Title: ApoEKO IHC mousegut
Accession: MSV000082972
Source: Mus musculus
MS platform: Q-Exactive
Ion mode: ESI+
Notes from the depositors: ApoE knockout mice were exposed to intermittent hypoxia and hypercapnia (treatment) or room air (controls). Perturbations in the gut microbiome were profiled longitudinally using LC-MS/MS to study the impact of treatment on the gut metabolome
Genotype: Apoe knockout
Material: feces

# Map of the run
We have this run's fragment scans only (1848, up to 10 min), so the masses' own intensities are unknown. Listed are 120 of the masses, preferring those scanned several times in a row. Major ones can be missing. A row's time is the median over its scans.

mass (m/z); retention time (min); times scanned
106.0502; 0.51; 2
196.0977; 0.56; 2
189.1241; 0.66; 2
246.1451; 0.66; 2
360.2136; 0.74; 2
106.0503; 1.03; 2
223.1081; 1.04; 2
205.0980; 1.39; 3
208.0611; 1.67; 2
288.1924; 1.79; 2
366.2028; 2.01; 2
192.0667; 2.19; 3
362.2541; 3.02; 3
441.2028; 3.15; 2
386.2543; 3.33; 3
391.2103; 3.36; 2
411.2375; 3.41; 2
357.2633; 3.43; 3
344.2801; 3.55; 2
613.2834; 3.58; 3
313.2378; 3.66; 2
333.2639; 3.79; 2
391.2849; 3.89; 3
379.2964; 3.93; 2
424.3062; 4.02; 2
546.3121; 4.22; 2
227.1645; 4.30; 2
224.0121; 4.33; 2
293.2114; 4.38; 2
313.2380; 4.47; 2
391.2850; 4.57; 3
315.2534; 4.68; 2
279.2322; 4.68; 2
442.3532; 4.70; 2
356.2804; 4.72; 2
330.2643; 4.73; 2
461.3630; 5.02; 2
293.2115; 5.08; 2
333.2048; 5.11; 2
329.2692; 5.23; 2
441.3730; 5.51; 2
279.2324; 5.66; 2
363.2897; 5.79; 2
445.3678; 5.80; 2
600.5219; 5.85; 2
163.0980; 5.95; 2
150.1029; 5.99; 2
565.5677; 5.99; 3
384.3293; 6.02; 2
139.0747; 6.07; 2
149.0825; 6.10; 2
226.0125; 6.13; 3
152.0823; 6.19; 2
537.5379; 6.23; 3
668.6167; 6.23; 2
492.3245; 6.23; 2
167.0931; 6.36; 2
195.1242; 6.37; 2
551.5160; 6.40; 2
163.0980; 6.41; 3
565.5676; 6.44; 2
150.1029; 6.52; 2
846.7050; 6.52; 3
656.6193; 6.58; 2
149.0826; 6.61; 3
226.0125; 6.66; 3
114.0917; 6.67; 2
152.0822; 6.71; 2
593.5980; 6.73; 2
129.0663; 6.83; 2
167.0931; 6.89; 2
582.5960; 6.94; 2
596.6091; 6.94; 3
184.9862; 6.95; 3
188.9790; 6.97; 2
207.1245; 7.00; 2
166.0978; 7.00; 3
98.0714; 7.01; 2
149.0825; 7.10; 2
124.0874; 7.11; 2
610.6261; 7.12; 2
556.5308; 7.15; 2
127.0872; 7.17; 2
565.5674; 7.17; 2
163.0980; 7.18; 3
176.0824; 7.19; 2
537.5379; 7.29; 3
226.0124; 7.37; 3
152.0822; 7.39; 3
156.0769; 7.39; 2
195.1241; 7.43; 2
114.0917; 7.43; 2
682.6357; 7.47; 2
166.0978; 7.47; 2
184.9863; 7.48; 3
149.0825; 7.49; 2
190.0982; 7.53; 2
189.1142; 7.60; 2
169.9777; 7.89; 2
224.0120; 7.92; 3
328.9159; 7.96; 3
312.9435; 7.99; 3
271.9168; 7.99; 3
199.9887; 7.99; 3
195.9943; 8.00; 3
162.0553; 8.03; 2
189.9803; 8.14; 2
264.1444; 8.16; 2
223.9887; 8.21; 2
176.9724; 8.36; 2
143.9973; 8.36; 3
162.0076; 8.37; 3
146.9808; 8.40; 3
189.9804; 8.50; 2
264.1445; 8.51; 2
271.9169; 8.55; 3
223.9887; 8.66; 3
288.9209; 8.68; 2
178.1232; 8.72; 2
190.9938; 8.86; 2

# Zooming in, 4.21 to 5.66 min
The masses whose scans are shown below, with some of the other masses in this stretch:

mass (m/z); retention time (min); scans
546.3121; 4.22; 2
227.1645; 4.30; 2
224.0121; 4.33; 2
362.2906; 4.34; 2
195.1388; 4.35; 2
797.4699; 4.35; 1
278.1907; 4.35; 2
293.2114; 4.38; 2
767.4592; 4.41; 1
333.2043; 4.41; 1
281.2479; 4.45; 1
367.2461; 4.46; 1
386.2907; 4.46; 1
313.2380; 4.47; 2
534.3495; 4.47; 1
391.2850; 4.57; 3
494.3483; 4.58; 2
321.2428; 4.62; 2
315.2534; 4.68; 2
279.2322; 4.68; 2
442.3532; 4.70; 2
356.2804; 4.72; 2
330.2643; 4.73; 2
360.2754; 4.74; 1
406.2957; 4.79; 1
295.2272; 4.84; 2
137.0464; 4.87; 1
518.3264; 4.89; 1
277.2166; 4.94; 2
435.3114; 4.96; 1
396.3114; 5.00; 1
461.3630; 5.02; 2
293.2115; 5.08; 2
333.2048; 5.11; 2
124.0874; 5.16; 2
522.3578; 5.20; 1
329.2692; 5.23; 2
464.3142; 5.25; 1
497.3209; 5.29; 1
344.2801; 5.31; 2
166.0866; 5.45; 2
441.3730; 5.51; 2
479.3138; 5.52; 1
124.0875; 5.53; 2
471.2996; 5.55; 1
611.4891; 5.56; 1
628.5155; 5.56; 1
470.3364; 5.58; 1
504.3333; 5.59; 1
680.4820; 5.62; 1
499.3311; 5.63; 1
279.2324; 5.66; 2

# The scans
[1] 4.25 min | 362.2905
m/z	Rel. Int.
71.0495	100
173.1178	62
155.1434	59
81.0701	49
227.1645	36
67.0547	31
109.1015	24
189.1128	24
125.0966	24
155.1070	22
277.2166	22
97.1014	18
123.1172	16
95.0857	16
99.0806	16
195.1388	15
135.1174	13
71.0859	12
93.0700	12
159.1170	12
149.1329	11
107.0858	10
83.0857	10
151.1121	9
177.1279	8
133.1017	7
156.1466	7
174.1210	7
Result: A weak lead: FA 19:1;O3, C19H36O5, [M+NH4]+. Confidence 0.65.
Peak assignments:
  67.0547 C5H7+
  71.0495 C4H7O+
  71.0859 C5H11+
  81.0701 C6H9+
  83.0857 C6H11+
  93.0700 C7H9+
  95.0857 C7H11+
  97.1014 C7H13+
  99.0806 C6H11O+
  107.0858 C8H11+
  109.1015 C8H13+
  123.1172 C9H15+
  125.0966 C8H13O+
  133.1017 C10H13+
  135.1174 C10H15+
  149.1329 C11H17+
  151.1121 C10H15O+
  155.1070 C9H15O2+
  155.1434 C10H19O+
  159.1170 C12H15+
  173.1178 C9H17O3+
  177.1279 C12H17O+
  189.1128 C9H17O4+
  195.1388 C12H19O2+
  277.2166 C18H29O2+

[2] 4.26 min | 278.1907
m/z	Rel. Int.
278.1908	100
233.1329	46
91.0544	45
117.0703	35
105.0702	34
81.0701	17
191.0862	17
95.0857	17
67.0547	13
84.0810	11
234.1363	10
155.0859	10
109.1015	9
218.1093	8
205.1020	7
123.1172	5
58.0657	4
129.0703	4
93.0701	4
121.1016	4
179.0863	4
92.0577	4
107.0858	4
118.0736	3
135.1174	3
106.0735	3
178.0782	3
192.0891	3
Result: Tentative: Amitriptyline (C20H23N, [M+H]+), CN(C)CCC=C1c2ccccc2CCc2ccccc21, or a close isomer. Compound class: Dibenzocycloheptenes.
Peak assignments:
  58.0657 C3H8N+
  84.0810 C5H10N+
  91.0544 C7H7+
  105.0702 C8H9+
  117.0703 C9H9+
  129.0703 C10H9+
  155.0859 C12H11+
  179.0863 C14H11+ (loss of C6H13N)
  191.0862 C15H11+ (loss of C5H13N)
  205.1020 C16H13+ (loss of C4H11N)
  218.1093 C17H14+•
  233.1329 C18H17+ (loss of C2H7N)
  278.1908 precursor

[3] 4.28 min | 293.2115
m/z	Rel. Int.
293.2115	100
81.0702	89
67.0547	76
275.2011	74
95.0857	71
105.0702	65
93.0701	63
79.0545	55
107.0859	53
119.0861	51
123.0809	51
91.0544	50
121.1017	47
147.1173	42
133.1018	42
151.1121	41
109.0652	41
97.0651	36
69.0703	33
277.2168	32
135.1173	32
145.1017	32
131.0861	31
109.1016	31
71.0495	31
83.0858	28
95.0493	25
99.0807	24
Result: Ion formula C18H29O3+; adduct and structure open. Confidence 1.00.
Peak assignments:
  67.0547 C5H7+
  69.0703 C5H9+
  71.0495 C4H7O+
  79.0545 C6H7+
  81.0702 C6H9+
  83.0858 C6H11+
  91.0544 C7H7+
  93.0701 C7H9+
  95.0493 C6H7O+
  95.0857 C7H11+
  97.0651 C6H9O+
  99.0807 C6H11O+
  105.0702 C8H9+
  107.0859 C8H11+
  109.0652 C7H9O+
  109.1016 C8H13+
  119.0861 C9H11+
  121.1017 C9H13+
  123.0809 C8H11O+
  131.0861 C10H11+
  133.1018 C10H13+
  135.1173 C10H15+
  145.1017 C11H13+
  147.1173 C11H15+
  151.1121 C10H15O+
  275.2011 C18H27O2+ (loss of H2O)
  293.2115 precursor

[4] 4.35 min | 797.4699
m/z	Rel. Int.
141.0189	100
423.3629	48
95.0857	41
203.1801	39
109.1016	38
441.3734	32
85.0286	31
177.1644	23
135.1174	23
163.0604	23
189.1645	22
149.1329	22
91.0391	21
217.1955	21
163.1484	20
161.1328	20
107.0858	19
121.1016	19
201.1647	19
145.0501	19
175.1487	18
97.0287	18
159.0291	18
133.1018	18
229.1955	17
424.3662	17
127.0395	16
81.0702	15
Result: Tentatively Soyasaponin III, CC1(C)CC(O)C2(C)CCC3(C)C(=CCC4C5(C)CCC(OC6OC(C(=O)O)C(O)C(O)C6OC6OC(CO)C(O)C(O)C6O)C(C)(CO)C5CCC43C)C2C1 or a related isomer (C42H68O14, [M+H]+). Confidence 0.52.
Chance of each structure for C42H68O14 [M+H]+:
  Soyasaponin III, CC1(C)CC(O)C2(C)CCC3(C)C(=CCC4C5(C)CCC(OC6OC(C(=O)O)C(O)C(O)C6OC6OC(CO)C(O)C(O)C6O)C(C)(CO)C5CCC43C)C2C1, p=0.29
  not listed, p=0.71
Peak assignments:
  81.0702 C6H9+
  85.0286 C4H5O2+
  91.0391 C3H7O3+
  95.0857 C7H11+
  97.0287 C5H5O2+
  107.0858 C8H11+
  109.1016 C8H13+
  121.1016 C9H13+
  127.0395 C6H7O3+
  133.1018 C10H13+
  135.1174 C10H15+
  141.0189 C6H5O4+
  145.0501 C6H9O4+
  149.1329 C11H17+
  159.0291 C6H7O5+
  161.1328 C12H17+
  163.0604 C6H11O5+
  163.1484 C12H19+
  175.1487 C13H19+
  177.1644 C13H21+
  189.1645 C14H21+
  201.1647 C15H21+
  203.1801 C15H23+
  217.1955 C16H25+
  229.1955 C17H25+
  423.3629 C30H47O+
  441.3734 C30H49O2+

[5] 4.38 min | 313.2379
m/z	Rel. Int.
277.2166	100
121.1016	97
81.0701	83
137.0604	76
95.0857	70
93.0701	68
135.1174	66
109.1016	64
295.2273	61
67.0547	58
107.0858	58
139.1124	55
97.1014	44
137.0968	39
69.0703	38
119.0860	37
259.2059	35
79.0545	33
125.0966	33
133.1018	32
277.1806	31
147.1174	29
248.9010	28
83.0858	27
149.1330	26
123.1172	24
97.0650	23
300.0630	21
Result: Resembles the [M+H-H2O]+ spectrum of FA 18:2;O3 (m/z 311.2217); the precursor differs by +H2. Ion formula C18H33O4+. The link is tentative.
Peak assignments:
  67.0547 C5H7+
  69.0703 C5H9+
  79.0545 C6H7+
  81.0701 C6H9+
  83.0858 C6H11+
  93.0701 C7H9+
  95.0857 C7H11+
  97.0650 C6H9O+
  97.1014 C7H13+
  107.0858 C8H11+
  109.1016 C8H13+
  119.0860 C9H11+
  121.1016 C9H13+
  123.1172 C9H15+
  125.0966 C8H13O+
  133.1018 C10H13+
  135.1174 C10H15+
  137.0968 C9H13O+
  139.1124 C9H15O+
  147.1174 C11H15+
  149.1330 C11H17+
  259.2059 C18H27O+ (loss of 3 H2O)
  277.2166 C18H29O2+ (loss of 2 H2O)
  295.2273 C18H31O3+ (loss of H2O)

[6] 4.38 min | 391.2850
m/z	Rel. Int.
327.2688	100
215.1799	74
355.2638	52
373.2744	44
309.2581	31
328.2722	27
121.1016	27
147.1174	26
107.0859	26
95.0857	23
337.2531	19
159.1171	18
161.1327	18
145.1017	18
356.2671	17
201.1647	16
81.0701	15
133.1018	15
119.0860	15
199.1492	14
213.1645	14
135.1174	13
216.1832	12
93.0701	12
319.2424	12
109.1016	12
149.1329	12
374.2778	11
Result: Putatively 12-Ketolithocholic acid (C24H38O4, [M+H]+): CC(CCC(=O)O)C1CCC2C3CCC4CC(O)CCC4(C)C3CC(=O)C12C Isomers are not excluded. (Lipids and lipid-like molecules > Steroids and steroid derivatives).
Peak assignments:
  95.0857 C7H11+
  107.0859 C8H11+
  109.1016 C8H13+
  119.0860 C9H11+
  121.1016 C9H13+
  133.1018 C10H13+
  135.1174 C10H15+
  145.1017 C11H13+
  147.1174 C11H15+
  149.1329 C11H17+
  159.1171 C12H15+
  161.1327 C12H17+
  199.1492 C15H19+
  201.1647 C15H21+
  213.1645 C16H21+
  215.1799 C16H23+
  309.2581 C23H33+
  319.2424 C24H31+
  327.2688 C23H35O+ (loss of CH2O2 + H2O)
  337.2531 C24H33O+ (loss of 3 H2O)
  355.2638 C24H35O2+ (loss of 2 H2O)
  373.2744 C24H37O3+ (loss of H2O)

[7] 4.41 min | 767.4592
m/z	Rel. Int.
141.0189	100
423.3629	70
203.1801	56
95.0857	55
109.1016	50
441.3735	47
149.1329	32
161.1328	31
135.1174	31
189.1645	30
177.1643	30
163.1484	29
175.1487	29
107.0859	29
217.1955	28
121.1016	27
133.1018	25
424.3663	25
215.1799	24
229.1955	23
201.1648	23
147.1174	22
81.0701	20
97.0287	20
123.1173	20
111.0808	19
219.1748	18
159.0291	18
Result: [M+H]+ of C41H66O13; probably Soyasaponin IV, CC1(C)CC(O)C2(C)CCC3(C)C(=CCC4C5(C)CCC(OC6OC(C(=O)O)C(O)C(O)C6OC6OCC(O)C(O)C6O)C(C)(CO)C5CCC43C)C2C1 or a near isomer. Confidence 0.89. Likely class: Prenol lipids.
Chance of each structure for C41H66O13 [M+H]+:
  Soyasaponin IV, CC1(C)CC(O)C2(C)CCC3(C)C(=CCC4C5(C)CCC(OC6OC(C(=O)O)C(O)C(O)C6OC6OCC(O)C(O)C6O)C(C)(CO)C5CCC43C)C2C1, p=0.18
  not listed, p=0.82
Peak assignments:
  81.0701 C6H9+
  95.0857 C7H11+
  97.0287 C5H5O2+
  107.0859 C8H11+
  109.1016 C8H13+
  111.0808 C7H11O+
  121.1016 C9H13+
  123.1173 C9H15+
  133.1018 C10H13+
  135.1174 C10H15+
  141.0189 C6H5O4+
  147.1174 C11H15+
  149.1329 C11H17+
  159.0291 C6H7O5+
  161.1328 C12H17+
  163.1484 C12H19+
  175.1487 C13H19+
  177.1643 C13H21+
  189.1645 C14H21+
  201.1648 C15H21+
  203.1801 C15H23+
  215.1799 C16H23+
  217.1955 C16H25+
  219.1748 C15H23O+
  229.1955 C17H25+
  423.3629 C30H47O+
  441.3735 C30H49O2+

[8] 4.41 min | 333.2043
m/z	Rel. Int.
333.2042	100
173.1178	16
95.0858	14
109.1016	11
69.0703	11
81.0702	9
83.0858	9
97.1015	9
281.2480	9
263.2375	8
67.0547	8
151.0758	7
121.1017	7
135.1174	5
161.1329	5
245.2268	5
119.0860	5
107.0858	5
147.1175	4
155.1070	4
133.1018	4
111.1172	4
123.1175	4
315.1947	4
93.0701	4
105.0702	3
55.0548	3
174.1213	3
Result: Tentative composition C18H30NaO4+. A better scan would help confirm this. Confidence 0.68.
Peak assignments:
  55.0548 C4H7+
  67.0547 C5H7+
  69.0703 C5H9+
  81.0702 C6H9+
  83.0858 C6H11+
  93.0701 C7H9+
  95.0858 C7H11+
  97.1015 C7H13+
  105.0702 C8H9+
  107.0858 C8H11+
  109.1016 C8H13+
  111.1172 C8H15+
  119.0860 C9H11+
  121.1017 C9H13+
  123.1175 C9H15+
  133.1018 C10H13+
  135.1174 C10H15+
  147.1175 C11H15+
  151.0758 C9H11O2+
  155.1070 C9H15O2+
  161.1329 C12H17+
  173.1178 C9H17O3+
  315.1947 C18H28NaO3+ (loss of H2O)
  333.2042 precursor

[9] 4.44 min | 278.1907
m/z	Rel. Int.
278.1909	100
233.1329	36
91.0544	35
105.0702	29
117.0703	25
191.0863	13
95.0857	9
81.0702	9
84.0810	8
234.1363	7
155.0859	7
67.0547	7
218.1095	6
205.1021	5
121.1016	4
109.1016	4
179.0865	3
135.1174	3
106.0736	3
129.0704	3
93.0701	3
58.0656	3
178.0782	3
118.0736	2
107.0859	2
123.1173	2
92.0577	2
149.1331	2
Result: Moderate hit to Amitriptyline, CN(C)CCC=C1c2ccccc2CCc2ccccc21; C20H23N as [M+H]+. The formula is firmer than the structure. (Benzenoids / Dibenzocycloheptenes).
Peak assignments:
  58.0656 C3H8N+
  84.0810 C5H10N+
  91.0544 C7H7+
  105.0702 C8H9+
  117.0703 C9H9+
  129.0704 C10H9+
  155.0859 C12H11+
  179.0865 C14H11+ (loss of C6H13N)
  191.0863 C15H11+ (loss of C5H13N)
  205.1021 C16H13+ (loss of C4H11N)
  218.1095 C17H14+•
  233.1329 C18H17+ (loss of C2H7N)
  278.1909 precursor

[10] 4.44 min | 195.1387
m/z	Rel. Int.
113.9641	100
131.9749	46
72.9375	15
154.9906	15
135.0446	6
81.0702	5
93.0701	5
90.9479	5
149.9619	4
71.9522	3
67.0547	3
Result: C12H19O2+; most likely C12H18O2 as [M+H]+. No structure assigned. Much of the strong signal is not assigned to this ion.

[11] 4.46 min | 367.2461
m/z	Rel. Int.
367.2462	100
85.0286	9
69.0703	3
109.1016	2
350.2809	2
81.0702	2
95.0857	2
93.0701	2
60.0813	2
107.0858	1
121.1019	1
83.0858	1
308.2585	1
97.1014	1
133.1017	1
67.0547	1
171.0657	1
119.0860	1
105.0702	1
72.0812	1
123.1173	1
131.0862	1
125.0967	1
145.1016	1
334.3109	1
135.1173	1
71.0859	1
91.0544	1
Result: Tentative composition C19H36NaO5+. Confidence 0.76.
Chance of each structure for C19H36O5 [M+Na]+:
  bempedoic acid, CC(C)(CCCCCC(O)CCCCCC(C)(C)C(=O)O)C(=O)O, p=0.27
  not listed, p=0.73
Peak assignments:
  67.0547 C5H7+
  69.0703 C5H9+
  71.0859 C5H11+
  81.0702 C6H9+
  83.0858 C6H11+
  85.0286 C4H5O2+
  91.0544 C7H7+
  93.0701 C7H9+
  95.0857 C7H11+
  97.1014 C7H13+
  105.0702 C8H9+
  107.0858 C8H11+
  109.1016 C8H13+
  119.0860 C9H11+
  121.1019 C9H13+
  123.1173 C9H15+
  125.0967 C8H13O+
  131.0862 C10H11+
  133.1017 C10H13+
  135.1173 C10H15+
  145.1016 C11H13+
  171.0657 C8H11O4+
  367.2462 precursor

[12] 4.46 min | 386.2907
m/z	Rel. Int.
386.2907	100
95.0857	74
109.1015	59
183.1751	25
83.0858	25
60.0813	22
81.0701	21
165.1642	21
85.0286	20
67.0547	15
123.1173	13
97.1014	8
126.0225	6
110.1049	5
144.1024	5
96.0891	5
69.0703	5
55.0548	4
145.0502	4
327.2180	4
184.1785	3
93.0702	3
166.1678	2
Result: C21H40NO5+; most likely C21H39NO5 as [M+H]+. No structure assigned. Confidence 0.84.
Peak assignments:
  55.0548 C4H7+
  60.0813 C3H10N+
  67.0547 C5H7+
  69.0703 C5H9+
  81.0701 C6H9+
  83.0858 C6H11+
  85.0286 C4H5O2+
  95.0857 C7H11+
  97.1014 C7H13+
  109.1015 C8H13+
  123.1173 C9H15+
  144.1024 C7H14NO2+
  145.0502 C6H9O4+
  165.1642 C12H21+
  183.1751 C12H23O+
  327.2180 C18H31O5+ (loss of C3H9N)
  386.2907 precursor

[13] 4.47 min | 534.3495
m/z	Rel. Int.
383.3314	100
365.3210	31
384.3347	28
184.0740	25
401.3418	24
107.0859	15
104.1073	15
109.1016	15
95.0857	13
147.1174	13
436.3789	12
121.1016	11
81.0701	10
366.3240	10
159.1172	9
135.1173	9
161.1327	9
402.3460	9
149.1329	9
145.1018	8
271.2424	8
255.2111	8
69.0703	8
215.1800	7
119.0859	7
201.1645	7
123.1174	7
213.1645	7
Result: By mass alone: 161.1327 C12H17+, 159.1172 C12H15+, 149.1329 C11H17+, 147.1174 C11H15+, 145.1018 C11H13+, 135.1173 C10H15+, 123.1174 C9H15+, 121.1016 C9H13+, 119.0859 C9H11+, 109.1016 C8H13+, 107.0859 C8H11+, 104.1073 C5H14NO+, 95.0857 C7H11+, 81.0701 C6H9+, 69.0703 C5H9+. No formula scored well. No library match.

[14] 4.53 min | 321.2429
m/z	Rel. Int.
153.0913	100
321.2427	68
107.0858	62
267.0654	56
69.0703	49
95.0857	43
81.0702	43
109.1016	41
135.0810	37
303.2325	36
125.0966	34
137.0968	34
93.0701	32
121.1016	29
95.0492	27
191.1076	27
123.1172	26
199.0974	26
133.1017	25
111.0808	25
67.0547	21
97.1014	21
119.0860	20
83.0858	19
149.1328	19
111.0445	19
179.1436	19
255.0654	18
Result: Ion formula C20H33O3+; adduct and structure open. Confidence 1.00.
Peak assignments:
  67.0547 C5H7+
  69.0703 C5H9+
  81.0702 C6H9+
  83.0858 C6H11+
  93.0701 C7H9+
  95.0492 C6H7O+
  95.0857 C7H11+
  97.1014 C7H13+
  107.0858 C8H11+
  109.1016 C8H13+
  111.0445 C6H7O2+
  111.0808 C7H11O+
  119.0860 C9H11+
  121.1016 C9H13+
  123.1172 C9H15+
  125.0966 C8H13O+
  133.1017 C10H13+
  135.0810 C9H11O+
  137.0968 C9H13O+
  149.1328 C11H17+
  153.0913 C9H13O2+
  179.1436 C12H19O+
  191.1076 C12H15O2+
  303.2325 C20H31O2+ (loss of H2O)
  321.2427 precursor

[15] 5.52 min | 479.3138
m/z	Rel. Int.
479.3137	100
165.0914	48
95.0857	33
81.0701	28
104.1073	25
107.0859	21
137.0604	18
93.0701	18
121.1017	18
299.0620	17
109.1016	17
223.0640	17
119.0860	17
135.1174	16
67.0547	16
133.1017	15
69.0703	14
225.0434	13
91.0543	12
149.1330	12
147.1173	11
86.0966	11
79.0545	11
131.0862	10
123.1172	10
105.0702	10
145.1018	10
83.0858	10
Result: By mass alone: 149.1330 C11H17+, 147.1173 C11H15+, 145.1018 C11H13+, 137.0604 C8H9O2+, 135.1174 C10H15+, 133.1017 C10H13+, 131.0862 C10H11+, 123.1172 C9H15+, 121.1017 C9H13+, 119.0860 C9H11+, 109.1016 C8H13+, 107.0859 C8H11+, 105.0702 C8H9+, 104.1073 C5H14NO+, 95.0857 C7H11+, 93.0701 C7H9+, 91.0543 C7H7+, 86.0966 C5H12N+, 83.0858 C6H11+, 81.0701 C6H9+, 79.0545 C6H7+, 69.0703 C5H9+, 67.0547 C5H7+. Possible markers: 104.1073 (choline), 91.0543 (benzyl or tropylium), 86.0966 (leucine or isoleucine immonium). No formula scored well. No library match.

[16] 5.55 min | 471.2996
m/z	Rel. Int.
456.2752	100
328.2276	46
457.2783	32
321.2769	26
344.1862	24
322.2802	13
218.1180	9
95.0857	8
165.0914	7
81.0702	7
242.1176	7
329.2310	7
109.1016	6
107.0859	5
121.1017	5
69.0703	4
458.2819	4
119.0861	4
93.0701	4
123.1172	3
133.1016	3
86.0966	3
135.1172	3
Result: By mass alone: 109.1016 C8H13+, 95.0857 C7H11+, 81.0702 C6H9+. No formula scored well. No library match.

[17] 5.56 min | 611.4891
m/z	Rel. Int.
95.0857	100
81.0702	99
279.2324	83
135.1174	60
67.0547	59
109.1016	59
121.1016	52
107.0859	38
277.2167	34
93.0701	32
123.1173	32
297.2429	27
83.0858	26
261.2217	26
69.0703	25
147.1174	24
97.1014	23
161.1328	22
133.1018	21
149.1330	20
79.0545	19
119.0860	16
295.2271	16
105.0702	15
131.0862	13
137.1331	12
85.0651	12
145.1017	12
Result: Tentative composition C36H67O7+. Confidence 0.77.
Chance of each structure for C36H68O8 [M+H-H2O]+:
  CCCCCC=CCC(O)C(O)CCCCCCCC(=O)OC(CCCCCCCC(=O)O)C(O)CCCCCCCCO (in silico), p=0.07
  CCCCCC=CCC(O)C(O)CCCCCCCC(=O)OC(CCCCCCCC(=O)O)C(O)CC(O)CCCCCC (in silico), p=0.06
  not listed, p=0.87
Peak assignments:
  67.0547 C5H7+
  69.0703 C5H9+
  79.0545 C6H7+
  81.0702 C6H9+
  83.0858 C6H11+
  85.0651 C5H9O+
  93.0701 C7H9+
  95.0857 C7H11+
  97.1014 C7H13+
  105.0702 C8H9+
  107.0859 C8H11+
  109.1016 C8H13+
  119.0860 C9H11+
  121.1016 C9H13+
  123.1173 C9H15+
  131.0862 C10H11+
  133.1018 C10H13+
  135.1174 C10H15+
  137.1331 C10H17+
  145.1017 C11H13+
  147.1174 C11H15+
  149.1330 C11H17+
  161.1328 C12H17+
  261.2217 C18H29O+
  277.2167 C18H29O2+
  279.2324 C18H31O2+
  295.2271 C18H31O3+
  297.2429 C18H33O3+

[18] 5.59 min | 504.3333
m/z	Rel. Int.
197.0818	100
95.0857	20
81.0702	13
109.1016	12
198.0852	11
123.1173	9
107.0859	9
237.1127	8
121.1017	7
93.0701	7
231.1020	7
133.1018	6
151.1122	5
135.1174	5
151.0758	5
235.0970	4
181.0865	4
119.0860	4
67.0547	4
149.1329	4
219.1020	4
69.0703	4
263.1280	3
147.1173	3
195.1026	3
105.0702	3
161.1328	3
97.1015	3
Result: C29H46NO6+; most likely C29H42O6 as [M+NH4]+. No structure assigned. Confidence 0.89.
Peak assignments:
  81.0702 C6H9+
  93.0701 C7H9+
  95.0857 C7H11+
  107.0859 C8H11+
  109.1016 C8H13+
  121.1017 C9H13+
  123.1173 C9H15+
  133.1018 C10H13+
  135.1174 C10H15+
  151.0758 C9H11O2+
  151.1122 C10H15O+
  181.0865 C10H13O3+
  197.0818 C10H13O4+
  231.1020 C14H15O3+
  235.0970 C13H15O4+
  237.1127 C13H17O4+

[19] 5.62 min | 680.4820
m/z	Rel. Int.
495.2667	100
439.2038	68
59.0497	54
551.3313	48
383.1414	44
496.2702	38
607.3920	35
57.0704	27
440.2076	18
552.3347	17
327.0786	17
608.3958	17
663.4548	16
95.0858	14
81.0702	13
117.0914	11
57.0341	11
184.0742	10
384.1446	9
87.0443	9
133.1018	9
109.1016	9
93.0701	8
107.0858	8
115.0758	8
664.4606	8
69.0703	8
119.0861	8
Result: Tentative composition C42H67NO4P+. Confidence 0.65.
Chance of each structure for C42H63O4P [M+NH4]+:
  Tris(2,4-di-tert-butylphenyl)phosphate, CC(C)(C)c1ccc(OP(=O)(Oc2ccc(C(C)(C)C)cc2C(C)(C)C)Oc2ccc(C(C)(C)C)cc2C(C)(C)C)c(C(C)(C)C)c1, p=0.19
  tris(3,5-ditert-butylphenyl) phosphate, CC(C)(C)c1cc(OP(=O)(Oc2cc(C(C)(C)C)cc(C(C)(C)C)c2)Oc2cc(C(C)(C)C)cc(C(C)(C)C)c2)cc(C(C)(C)C)c1, p=0.07
  tris(2,5-ditert-butylphenyl) phosphate, CC(C)(C)c1ccc(C(C)(C)C)c(OP(=O)(Oc2cc(C(C)(C)C)ccc2C(C)(C)C)Oc2cc(C(C)(C)C)ccc2C(C)(C)C)c1, p=0.06
  not listed, p=0.68
Peak assignments:
  57.0341 C3H5O+
  57.0704 C4H9+
  59.0497 C3H7O+
  69.0703 C5H9+
  81.0702 C6H9+
  93.0701 C7H9+
  95.0858 C7H11+
  107.0858 C8H11+
  109.1016 C8H13+
  119.0861 C9H11+
  133.1018 C10H13+
  184.0742 C5H15NO4P+
  327.0786 C18H16O4P+
  383.1414 C22H24O4P+
  439.2038 C26H32O4P+
  495.2667 C30H40O4P+
  551.3313 C34H48O4P+
  607.3920 C38H56O4P+ (loss of C4H11N)
  663.4548 C42H64O4P+ (loss of NH3)

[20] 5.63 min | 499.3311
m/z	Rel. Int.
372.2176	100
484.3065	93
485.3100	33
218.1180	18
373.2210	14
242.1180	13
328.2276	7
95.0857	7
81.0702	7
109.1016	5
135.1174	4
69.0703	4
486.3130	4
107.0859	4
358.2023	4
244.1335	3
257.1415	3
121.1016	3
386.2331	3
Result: By mass alone: 95.0857 C7H11+, 81.0702 C6H9+. No formula scored well. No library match.

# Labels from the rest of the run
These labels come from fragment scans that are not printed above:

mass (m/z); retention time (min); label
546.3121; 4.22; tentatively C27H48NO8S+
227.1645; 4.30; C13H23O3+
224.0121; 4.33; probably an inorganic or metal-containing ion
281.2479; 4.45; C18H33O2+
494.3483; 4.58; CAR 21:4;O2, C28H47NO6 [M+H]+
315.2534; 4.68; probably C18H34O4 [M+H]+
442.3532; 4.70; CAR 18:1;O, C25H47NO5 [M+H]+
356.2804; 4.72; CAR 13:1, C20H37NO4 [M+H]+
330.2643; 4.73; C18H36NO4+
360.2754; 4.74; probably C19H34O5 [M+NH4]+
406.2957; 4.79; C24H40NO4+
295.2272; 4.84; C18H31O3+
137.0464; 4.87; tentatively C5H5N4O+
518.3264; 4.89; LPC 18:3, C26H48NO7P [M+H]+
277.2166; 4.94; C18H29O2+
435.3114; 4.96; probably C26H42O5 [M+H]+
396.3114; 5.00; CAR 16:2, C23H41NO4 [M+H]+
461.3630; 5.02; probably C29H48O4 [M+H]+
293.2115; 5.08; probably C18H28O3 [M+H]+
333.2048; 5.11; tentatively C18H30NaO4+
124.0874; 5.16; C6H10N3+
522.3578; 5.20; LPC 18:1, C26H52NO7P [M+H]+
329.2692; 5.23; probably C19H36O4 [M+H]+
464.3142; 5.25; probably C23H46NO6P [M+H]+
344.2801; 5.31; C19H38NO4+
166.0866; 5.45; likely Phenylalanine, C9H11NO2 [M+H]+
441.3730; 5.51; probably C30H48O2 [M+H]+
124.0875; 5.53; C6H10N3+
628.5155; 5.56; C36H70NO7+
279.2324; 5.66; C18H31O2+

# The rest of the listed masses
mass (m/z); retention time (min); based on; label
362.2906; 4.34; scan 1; tentatively FA 19:1;O3, C19H36O5 [M+NH4]+
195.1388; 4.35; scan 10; probably C12H18O2 [M+H]+ (the spectrum may be mixed)
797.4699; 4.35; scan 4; tentatively Soyasaponin III or an isomer, C42H68O14 [M+H]+
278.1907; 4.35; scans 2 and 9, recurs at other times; tentatively Amitriptyline or an isomer, C20H23N [M+H]+ (perhaps background, or a peak's tail)
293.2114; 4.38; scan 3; C18H29O3+
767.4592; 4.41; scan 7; likely Soyasaponin IV or an isomer, C41H66O13 [M+H]+
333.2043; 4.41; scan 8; tentatively C18H30NaO4+
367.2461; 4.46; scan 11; tentatively C19H36NaO5+
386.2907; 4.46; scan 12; probably C21H39NO5 [M+H]+
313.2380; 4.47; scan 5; C18H33O4+
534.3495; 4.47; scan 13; unknown
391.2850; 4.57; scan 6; putatively 12-Ketolithocholic acid, C24H38O4 [M+H]+
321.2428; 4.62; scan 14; C20H33O3+
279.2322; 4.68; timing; probably [M+H-2H2O]+ of the molecule that gives 315.2534 (C18H34O4)
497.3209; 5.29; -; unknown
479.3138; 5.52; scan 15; unknown
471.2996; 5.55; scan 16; unknown
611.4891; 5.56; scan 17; tentatively C36H67O7+
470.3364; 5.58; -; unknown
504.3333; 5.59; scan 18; probably C29H42O6 [M+NH4]+
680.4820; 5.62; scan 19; tentatively C42H67NO4P+
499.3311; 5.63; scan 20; unknown

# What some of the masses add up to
- At 4.68 min, 2 masses probably come from one molecule, C18H34O4: 315.2534 [M+H]+ and 279.2322 [M+H-2H2O]+.